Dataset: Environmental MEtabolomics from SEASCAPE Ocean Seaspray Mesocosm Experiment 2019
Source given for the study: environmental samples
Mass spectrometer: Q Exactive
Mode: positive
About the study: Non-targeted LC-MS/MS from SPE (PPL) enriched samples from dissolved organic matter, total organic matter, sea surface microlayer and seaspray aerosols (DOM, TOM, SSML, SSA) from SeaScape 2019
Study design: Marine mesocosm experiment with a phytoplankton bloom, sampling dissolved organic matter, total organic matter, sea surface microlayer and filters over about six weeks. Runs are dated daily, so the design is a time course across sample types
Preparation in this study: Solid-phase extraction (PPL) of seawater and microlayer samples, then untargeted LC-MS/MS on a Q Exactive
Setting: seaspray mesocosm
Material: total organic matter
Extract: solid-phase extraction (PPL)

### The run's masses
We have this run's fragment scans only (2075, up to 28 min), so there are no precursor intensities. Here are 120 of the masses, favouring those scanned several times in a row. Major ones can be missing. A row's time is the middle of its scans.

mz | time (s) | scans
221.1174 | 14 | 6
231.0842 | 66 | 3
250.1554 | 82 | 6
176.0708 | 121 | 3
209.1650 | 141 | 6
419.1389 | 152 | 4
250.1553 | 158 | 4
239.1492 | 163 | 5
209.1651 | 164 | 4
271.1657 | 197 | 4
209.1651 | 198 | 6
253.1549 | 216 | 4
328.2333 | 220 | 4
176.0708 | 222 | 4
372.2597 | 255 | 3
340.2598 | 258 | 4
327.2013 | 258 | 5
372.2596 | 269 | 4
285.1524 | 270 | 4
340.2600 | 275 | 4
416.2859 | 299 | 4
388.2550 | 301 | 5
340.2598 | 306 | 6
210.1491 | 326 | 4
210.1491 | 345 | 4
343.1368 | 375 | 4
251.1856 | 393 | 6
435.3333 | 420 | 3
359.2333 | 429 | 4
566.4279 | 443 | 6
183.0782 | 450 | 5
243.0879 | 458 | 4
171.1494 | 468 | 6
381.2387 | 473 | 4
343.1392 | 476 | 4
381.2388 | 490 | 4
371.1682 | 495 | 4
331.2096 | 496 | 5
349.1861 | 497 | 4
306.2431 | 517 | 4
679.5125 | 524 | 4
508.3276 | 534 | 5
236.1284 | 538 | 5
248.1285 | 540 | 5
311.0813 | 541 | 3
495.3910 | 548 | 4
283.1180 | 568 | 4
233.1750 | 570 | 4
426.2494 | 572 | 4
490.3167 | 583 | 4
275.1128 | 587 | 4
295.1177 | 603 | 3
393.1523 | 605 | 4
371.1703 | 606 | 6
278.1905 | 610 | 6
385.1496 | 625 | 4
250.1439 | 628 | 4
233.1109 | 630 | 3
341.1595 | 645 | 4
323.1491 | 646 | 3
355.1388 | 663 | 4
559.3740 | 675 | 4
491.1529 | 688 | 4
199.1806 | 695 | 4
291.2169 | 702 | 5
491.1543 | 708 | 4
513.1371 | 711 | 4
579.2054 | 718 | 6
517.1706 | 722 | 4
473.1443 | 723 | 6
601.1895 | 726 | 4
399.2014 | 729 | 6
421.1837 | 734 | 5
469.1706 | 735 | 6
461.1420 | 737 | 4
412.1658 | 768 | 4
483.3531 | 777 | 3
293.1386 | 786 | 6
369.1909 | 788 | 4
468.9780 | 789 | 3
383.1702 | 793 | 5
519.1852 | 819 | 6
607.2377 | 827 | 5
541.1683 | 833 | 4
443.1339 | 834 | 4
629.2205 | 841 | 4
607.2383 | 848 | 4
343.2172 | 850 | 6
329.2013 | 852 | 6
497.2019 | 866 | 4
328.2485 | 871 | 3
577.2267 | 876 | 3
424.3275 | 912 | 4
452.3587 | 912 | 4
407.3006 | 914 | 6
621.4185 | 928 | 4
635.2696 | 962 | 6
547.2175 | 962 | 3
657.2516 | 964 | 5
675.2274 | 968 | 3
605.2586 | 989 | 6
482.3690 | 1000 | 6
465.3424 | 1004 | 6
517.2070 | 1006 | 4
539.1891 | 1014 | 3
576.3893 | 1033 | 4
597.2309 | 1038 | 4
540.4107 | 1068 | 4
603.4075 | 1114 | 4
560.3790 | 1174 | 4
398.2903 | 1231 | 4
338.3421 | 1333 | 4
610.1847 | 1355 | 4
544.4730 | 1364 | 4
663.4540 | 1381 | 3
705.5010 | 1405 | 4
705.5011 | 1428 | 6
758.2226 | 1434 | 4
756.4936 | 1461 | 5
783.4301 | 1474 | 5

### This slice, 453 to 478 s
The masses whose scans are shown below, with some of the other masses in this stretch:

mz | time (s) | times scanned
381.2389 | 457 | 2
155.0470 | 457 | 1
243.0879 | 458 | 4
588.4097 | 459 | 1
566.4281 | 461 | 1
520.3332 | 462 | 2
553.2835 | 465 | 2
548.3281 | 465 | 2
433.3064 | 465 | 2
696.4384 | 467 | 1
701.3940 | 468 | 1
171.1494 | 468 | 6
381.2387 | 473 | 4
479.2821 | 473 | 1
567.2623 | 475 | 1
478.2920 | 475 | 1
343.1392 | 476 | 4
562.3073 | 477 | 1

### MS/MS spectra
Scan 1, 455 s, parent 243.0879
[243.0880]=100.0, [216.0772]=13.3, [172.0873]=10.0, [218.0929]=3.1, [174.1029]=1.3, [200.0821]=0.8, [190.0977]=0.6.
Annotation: [M+H]+ of C12H10N4O2: lumichrome, Cc1cc2nc3[nH]c(=O)[nH]c(=O)c3nc2cc1C. Likely class: Pteridines and derivatives.
Fragment ions:
  m/z 172.0873 C10H10N3+ (loss of C2HNO2)
  m/z 200.0821 C11H10N3O+ (loss of HNCO)
  m/z 216.0772 C11H10N3O2+ (loss of HCN)
  m/z 243.0880 precursor
Ranked candidates for C12H10N4O2 [M+H]+:
  lumichrome, Cc1cc2nc3[nH]c(=O)[nH]c(=O)c3nc2cc1C (0.94)
  not listed (0.06)

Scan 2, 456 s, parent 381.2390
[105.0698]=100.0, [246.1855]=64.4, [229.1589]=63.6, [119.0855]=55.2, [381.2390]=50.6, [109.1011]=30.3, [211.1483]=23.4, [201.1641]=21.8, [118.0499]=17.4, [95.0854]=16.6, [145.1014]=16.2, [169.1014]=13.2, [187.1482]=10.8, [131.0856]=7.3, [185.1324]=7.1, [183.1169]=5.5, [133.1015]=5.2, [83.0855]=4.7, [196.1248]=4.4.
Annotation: The ion is best explained as C20H33N2O5+.
Fragment ions:
  m/z 83.0855 C6H11+
  m/z 95.0854 C7H11+
  m/z 105.0698 C8H9+
  m/z 109.1011 C8H13+
  m/z 118.0499 C4H8NO3+
  m/z 119.0855 C9H11+
  m/z 131.0856 C10H11+
  m/z 133.1015 C10H13+
  m/z 145.1014 C11H13+
  m/z 169.1014 C13H13+
  m/z 183.1169 C14H15+
  m/z 185.1324 C14H17+ (loss of C6H16N2O5)
  m/z 187.1482 C14H19+ (loss of C6H14N2O5)
  m/z 201.1641 C15H21+ (loss of C5H12N2O5)
  m/z 229.1589 C16H21O+ (loss of C4H12N2O4)
  m/z 246.1855 C16H24NO+ (loss of C4H9NO4)
  m/z 381.2390 precursor

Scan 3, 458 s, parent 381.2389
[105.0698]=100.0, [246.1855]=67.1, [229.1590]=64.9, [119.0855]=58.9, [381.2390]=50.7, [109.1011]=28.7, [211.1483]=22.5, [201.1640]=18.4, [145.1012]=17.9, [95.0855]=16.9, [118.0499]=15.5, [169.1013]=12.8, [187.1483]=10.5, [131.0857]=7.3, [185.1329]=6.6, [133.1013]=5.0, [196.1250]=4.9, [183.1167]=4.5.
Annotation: C20H33N2O5+ fits the precursor's mass; [M+H]+ of C20H32N2O5. Structure not assigned.
Fragment ions:
  m/z 95.0855 C7H11+
  m/z 105.0698 C8H9+
  m/z 109.1011 C8H13+
  m/z 118.0499 C4H8NO3+
  m/z 119.0855 C9H11+
  m/z 131.0857 C10H11+
  m/z 133.1013 C10H13+
  m/z 145.1012 C11H13+
  m/z 169.1013 C13H13+
  m/z 183.1167 C14H15+
  m/z 185.1329 C14H17+ (loss of C6H16N2O5)
  m/z 187.1483 C14H19+ (loss of C6H14N2O5)
  m/z 201.1640 C15H21+ (loss of C5H12N2O5)
  m/z 229.1590 C16H21O+ (loss of C4H12N2O4)
  m/z 246.1855 C16H24NO+ (loss of C4H9NO4)
  m/z 381.2390 precursor

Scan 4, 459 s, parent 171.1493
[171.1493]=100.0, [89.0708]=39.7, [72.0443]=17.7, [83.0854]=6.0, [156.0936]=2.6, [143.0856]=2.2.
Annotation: Ion C9H19N2O+, likely [M+H]+ of C9H18N2O; structure open.
Fragment ions:
  m/z 72.0443 C3H6NO+ (loss of C6H13N)
  m/z 83.0854 C6H11+ (loss of C3H8N2O)
  m/z 89.0708 C3H9N2O+ (loss of C6H10)
  m/z 171.1493 precursor
Ranked candidates for C9H18N2O [M+H]+:
  3-Cyclohexyl-1,1-dimethylurea, CN(C)C(=O)NC1CCCCC1 (0.28)
  not listed (0.72)

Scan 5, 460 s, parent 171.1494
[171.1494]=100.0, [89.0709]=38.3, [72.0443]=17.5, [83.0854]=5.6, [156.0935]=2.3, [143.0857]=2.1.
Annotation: Ion C9H19N2O+, likely [M+H]+ of C9H18N2O; structure open.
Fragment ions:
  m/z 72.0443 C3H6NO+ (loss of C6H13N)
  m/z 83.0854 C6H11+ (loss of C3H8N2O)
  m/z 89.0709 C3H9N2O+ (loss of C6H10)
  m/z 171.1494 precursor
Ranked candidates for C9H18N2O [M+H]+:
  3-Cyclohexyl-1,1-dimethylurea, CN(C)C(=O)NC1CCCCC1 (0.28)
  not listed (0.72)

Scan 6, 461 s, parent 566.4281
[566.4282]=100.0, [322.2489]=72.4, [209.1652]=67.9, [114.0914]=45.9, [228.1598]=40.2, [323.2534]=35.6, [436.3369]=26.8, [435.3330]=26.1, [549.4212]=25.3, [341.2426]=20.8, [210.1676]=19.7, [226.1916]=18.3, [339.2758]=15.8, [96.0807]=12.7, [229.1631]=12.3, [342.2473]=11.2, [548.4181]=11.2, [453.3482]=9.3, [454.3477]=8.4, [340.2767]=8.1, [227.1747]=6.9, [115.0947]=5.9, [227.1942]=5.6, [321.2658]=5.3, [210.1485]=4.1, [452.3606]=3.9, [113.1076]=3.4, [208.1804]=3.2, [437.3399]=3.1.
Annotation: Tentative composition C30H56N5O5+.
Fragment ions:
  m/z 96.0807 C6H10N+
  m/z 113.1076 C6H13N2+
  m/z 114.0914 C6H12NO+
  m/z 208.1804 C12H22N3+
  m/z 209.1652 C12H21N2O+
  m/z 210.1485 C12H20NO2+
  m/z 226.1916 C12H24N3O+
  m/z 227.1747 C12H23N2O2+
  m/z 228.1598 C12H22NO3+
  m/z 321.2658 C18H33N4O+
  m/z 322.2489 C18H32N3O2+
  m/z 339.2758 C18H35N4O2+
  m/z 340.2767 C24H36O+•
  m/z 435.3330 C24H43N4O3+ (loss of C6H13NO2)
  m/z 452.3606 C24H46N5O3+ (loss of C6H10O2)
  m/z 453.3482 C29H45N2O2+
  m/z 548.4181 C30H54N5O4+ (loss of H2O)
  m/z 566.4282 precursor
Ranked candidates for C30H55N5O5 [M+H]+:
  O=C1CCCCCNC(=O)CCCCCNC(=O)CCCCCNC(=O)CCCCCNC(=O)CCCCCN1 (0.11)
  N#CCCCCCNC(=O)CCCCCNC(=O)CCCCCNC(=O)CCCCCNC(=O)CCCCCO (in silico) (0.07)
  not listed (0.82)

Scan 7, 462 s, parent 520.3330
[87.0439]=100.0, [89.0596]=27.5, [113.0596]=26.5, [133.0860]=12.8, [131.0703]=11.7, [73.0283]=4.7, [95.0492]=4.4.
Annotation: [M+NH4]+ of C22H46O12, probably undecaethylene glycol, OCCOCCOCCOCCOCCOCCOCCOCCOCCOCCOCCO. Likely class: Organooxygen compounds.
Fragment ions:
  m/z 73.0283 C3H5O2+
  m/z 87.0439 C4H7O2+
  m/z 89.0596 C4H9O2+ (*CCOCCO)
  m/z 95.0492 C6H7O+
  m/z 113.0596 C6H9O2+
  m/z 131.0703 C6H11O3+
  m/z 133.0860 C6H13O3+ (*CCOCCOCCO)
Ranked candidates for C22H46O12 [M+NH4]+:
  undecaethylene glycol, OCCOCCOCCOCCOCCOCCOCCOCCOCCOCCOCCO (0.70)
  not listed (0.30)

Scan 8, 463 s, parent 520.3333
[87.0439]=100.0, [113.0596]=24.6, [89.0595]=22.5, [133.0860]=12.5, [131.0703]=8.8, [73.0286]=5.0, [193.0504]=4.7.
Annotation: Tentatively undecaethylene glycol, OCCOCCOCCOCCOCCOCCOCCOCCOCCOCCOCCO (C22H46O12, [M+NH4]+). Likely class: Organooxygen compounds.
Fragment ions:
  m/z 73.0286 C3H5O2+
  m/z 87.0439 C4H7O2+
  m/z 89.0595 C4H9O2+
  m/z 113.0596 C6H9O2+
  m/z 131.0703 C6H11O3+
  m/z 133.0860 C6H13O3+
  m/z 193.0504 C10H9O4+
Ranked candidates for C22H46O12 [M+NH4]+:
  undecaethylene glycol, OCCOCCOCCOCCOCCOCCOCCOCCOCCOCCOCCO (0.69)
  not listed (0.31)

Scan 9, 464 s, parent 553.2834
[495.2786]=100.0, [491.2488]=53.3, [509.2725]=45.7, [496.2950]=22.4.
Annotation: Ion formula C23H46NaO13+; adduct and structure open. This ion alone may not settle the call.

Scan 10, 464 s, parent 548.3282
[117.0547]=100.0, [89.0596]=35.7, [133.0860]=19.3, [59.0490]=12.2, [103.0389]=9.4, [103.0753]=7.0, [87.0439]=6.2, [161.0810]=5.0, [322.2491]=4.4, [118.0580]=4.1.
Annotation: [M+NH4]+ of C23H46O13, probably COC(=O)COCCOCCOCCOCCOCCOCCOCCOCCOCCOCCO. Likely class: Carboxylic acids and derivatives.
Fragment ions:
  m/z 59.0490 C3H7O+
  m/z 87.0439 C4H7O2+
  m/z 89.0596 C4H9O2+ (*CCOCCO)
  m/z 103.0389 C4H7O3+
  m/z 103.0753 C5H11O2+
  m/z 117.0547 C5H9O3+
  m/z 133.0860 C6H13O3+ (*CCOCCOCCO)
  m/z 161.0810 C7H13O4+
Ranked candidates for C23H46O13 [M+NH4]+:
  COC(=O)COCCOCCOCCOCCOCCOCCOCCOCCOCCOCCO (0.71)
  O=C(O)CCOCCOCCOCCOCCOCCOCCOCCOCCOCCOCCO (0.04)
  not listed (0.25)

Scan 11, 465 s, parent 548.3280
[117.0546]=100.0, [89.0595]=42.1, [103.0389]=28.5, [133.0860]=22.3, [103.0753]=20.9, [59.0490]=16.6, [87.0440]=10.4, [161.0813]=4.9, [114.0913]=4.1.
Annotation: [M+NH4]+ of C23H46O13, probably COC(=O)COCCOCCOCCOCCOCCOCCOCCOCCOCCOCCO. Likely class: Carboxylic acids and derivatives.
Fragment ions:
  m/z 59.0490 C3H7O+
  m/z 87.0440 C4H7O2+
  m/z 89.0595 C4H9O2+ (*CCOCCO)
  m/z 103.0389 C4H7O3+
  m/z 103.0753 C5H11O2+
  m/z 117.0546 C5H9O3+
  m/z 133.0860 C6H13O3+ (*CCOCCOCCO)
  m/z 161.0813 C7H13O4+
Ranked candidates for C23H46O13 [M+NH4]+:
  COC(=O)COCCOCCOCCOCCOCCOCCOCCOCCOCCOCCO (0.70)
  O=C(O)CCOCCOCCOCCOCCOCCOCCOCCOCCOCCOCCO (0.04)
  not listed (0.26)

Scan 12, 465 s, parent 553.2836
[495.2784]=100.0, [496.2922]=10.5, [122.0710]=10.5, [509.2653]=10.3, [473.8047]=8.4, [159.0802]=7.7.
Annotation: Appears at about the same time as scan 10, and the two masses fit one molecule, C23H46O13, as [M+NH4]+ there and [M+Na]+ here. Tentatively COC(=O)COCCOCCOCCOCCOCCOCCOCCOCCOCCOCCO (C23H46O13, [M+Na]+). This ion alone may not settle the call.
Fragment ions:
  m/z 159.0802 C11H11O+

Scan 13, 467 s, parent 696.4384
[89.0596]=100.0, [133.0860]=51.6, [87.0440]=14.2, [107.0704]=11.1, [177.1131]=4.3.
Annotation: [M+NH4]+ of C30H62O16, probably HO-PEG15-OH, OCCOCCOCCOCCOCCOCCOCCOCCOCCOCCOCCOCCOCCOCCOCCO.
Fragment ions:
  m/z 87.0440 C4H7O2+
  m/z 89.0596 C4H9O2+ (*CCOCCO)
  m/z 107.0704 C4H11O3+ (*OCCOCCO)
  m/z 133.0860 C6H13O3+ (*CCOCCOCCO)
  m/z 177.1131 C8H17O4+ (*CCOCCOCCOCCO)
Ranked candidates for C30H62O16 [M+NH4]+:
  HO-PEG15-OH, OCCOCCOCCOCCOCCOCCOCCOCCOCCOCCOCCOCCOCCOCCOCCO (0.87)
  not listed (0.13)

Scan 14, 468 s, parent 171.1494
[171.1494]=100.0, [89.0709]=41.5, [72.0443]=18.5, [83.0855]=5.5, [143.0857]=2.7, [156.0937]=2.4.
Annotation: Ion C9H19N2O+, likely [M+H]+ of C9H18N2O; structure open.
Fragment ions:
  m/z 72.0443 C3H6NO+ (loss of C6H13N)
  m/z 83.0855 C6H11+ (loss of C3H8N2O)
  m/z 89.0709 C3H9N2O+ (loss of C6H10)
  m/z 171.1494 precursor
Ranked candidates for C9H18N2O [M+H]+:
  3-Cyclohexyl-1,1-dimethylurea, CN(C)C(=O)NC1CCCCC1 (0.28)
  not listed (0.72)

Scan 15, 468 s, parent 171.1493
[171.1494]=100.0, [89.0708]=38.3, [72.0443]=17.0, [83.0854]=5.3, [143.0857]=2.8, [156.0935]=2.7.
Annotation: Tentatively 3-Cyclohexyl-1,1-dimethylurea, CN(C)C(=O)NC1CCCCC1 (C9H18N2O, [M+H]+).
Fragment ions:
  m/z 72.0443 C3H6NO+ (loss of C6H13N)
  m/z 83.0854 C6H11+ (loss of C3H8N2O)
  m/z 89.0708 C3H9N2O+ (loss of C6H10)
  m/z 171.1494 precursor
Ranked candidates for C9H18N2O [M+H]+:
  3-Cyclohexyl-1,1-dimethylurea, CN(C)C(=O)NC1CCCCC1 (0.54)
  not listed (0.46)

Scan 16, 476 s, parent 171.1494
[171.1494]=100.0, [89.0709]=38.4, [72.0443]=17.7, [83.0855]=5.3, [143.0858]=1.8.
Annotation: Ion C9H19N2O+, likely [M+H]+ of C9H18N2O; structure open.
Fragment ions:
  m/z 72.0443 C3H6NO+ (loss of C6H13N)
  m/z 83.0855 C6H11+ (loss of C3H8N2O)
  m/z 89.0709 C3H9N2O+ (loss of C6H10)
  m/z 171.1494 precursor
Ranked candidates for C9H18N2O [M+H]+:
  3-Cyclohexyl-1,1-dimethylurea, CN(C)C(=O)NC1CCCCC1 (0.28)
  not listed (0.72)

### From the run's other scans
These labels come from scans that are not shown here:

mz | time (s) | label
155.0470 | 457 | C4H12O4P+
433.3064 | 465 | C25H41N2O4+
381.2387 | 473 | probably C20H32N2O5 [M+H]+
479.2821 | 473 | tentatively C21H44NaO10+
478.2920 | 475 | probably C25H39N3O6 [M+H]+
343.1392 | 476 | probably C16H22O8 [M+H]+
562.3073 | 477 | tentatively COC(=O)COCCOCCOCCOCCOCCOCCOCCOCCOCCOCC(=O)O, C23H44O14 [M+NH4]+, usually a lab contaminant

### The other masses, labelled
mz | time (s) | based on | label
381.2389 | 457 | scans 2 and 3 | probably C20H32N2O5 [M+H]+
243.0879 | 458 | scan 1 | lumichrome, C12H10N4O2 [M+H]+
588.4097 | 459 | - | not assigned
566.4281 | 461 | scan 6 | tentatively C30H56N5O5+
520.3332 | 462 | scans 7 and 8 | likely undecaethylene glycol, C22H46O12 [M+NH4]+, usually a lab contaminant
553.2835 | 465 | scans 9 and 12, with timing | probably [M+Na]+ of the molecule that gives 548.3281 (likely COC(=O)COCCOCCOCCOCCOCCOCCOCCOCCOCCOCCO), usually a lab contaminant
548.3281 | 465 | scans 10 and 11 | likely COC(=O)COCCOCCOCCOCCOCCOCCOCCOCCOCCOCCO, C23H46O13 [M+NH4]+, usually a lab contaminant
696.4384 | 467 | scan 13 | likely HO-PEG15-OH, C30H62O16 [M+NH4]+, usually a lab contaminant
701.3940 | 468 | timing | probably [M+Na]+ of the molecule that gives 696.4384 (likely HO-PEG15-OH), usually a lab contaminant
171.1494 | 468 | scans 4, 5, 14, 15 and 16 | tentatively 3-Cyclohexyl-1,1-dimethylurea, C9H18N2O [M+H]+
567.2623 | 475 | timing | probably [M+Na]+ of the molecule that gives 562.3073 (tentatively COC(=O)COCCOCCOCCOCCOCCOCCOCCOCCOCCOCC(=O)O), usually a lab contaminant

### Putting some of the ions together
- At 465 s, 2 masses probably come from one molecule, likely COC(=O)COCCOCCOCCOCCOCCOCCOCCOCCOCCOCCO (C23H46O13), usually a lab contaminant: 548.3281 [M+NH4]+ and 553.2835 [M+Na]+.
- At 467 s, 2 masses probably come from one molecule, likely HO-PEG15-OH (C30H62O16), usually a lab contaminant: 696.4384 [M+NH4]+ and 701.3940 [M+Na]+.
- At 477 s, 2 masses probably come from one molecule, tentatively COC(=O)COCCOCCOCCOCCOCCOCCOCCOCCOCCOCC(=O)O (C23H44O14), usually a lab contaminant: 562.3073 [M+NH4]+ and 567.2623 [M+Na]+.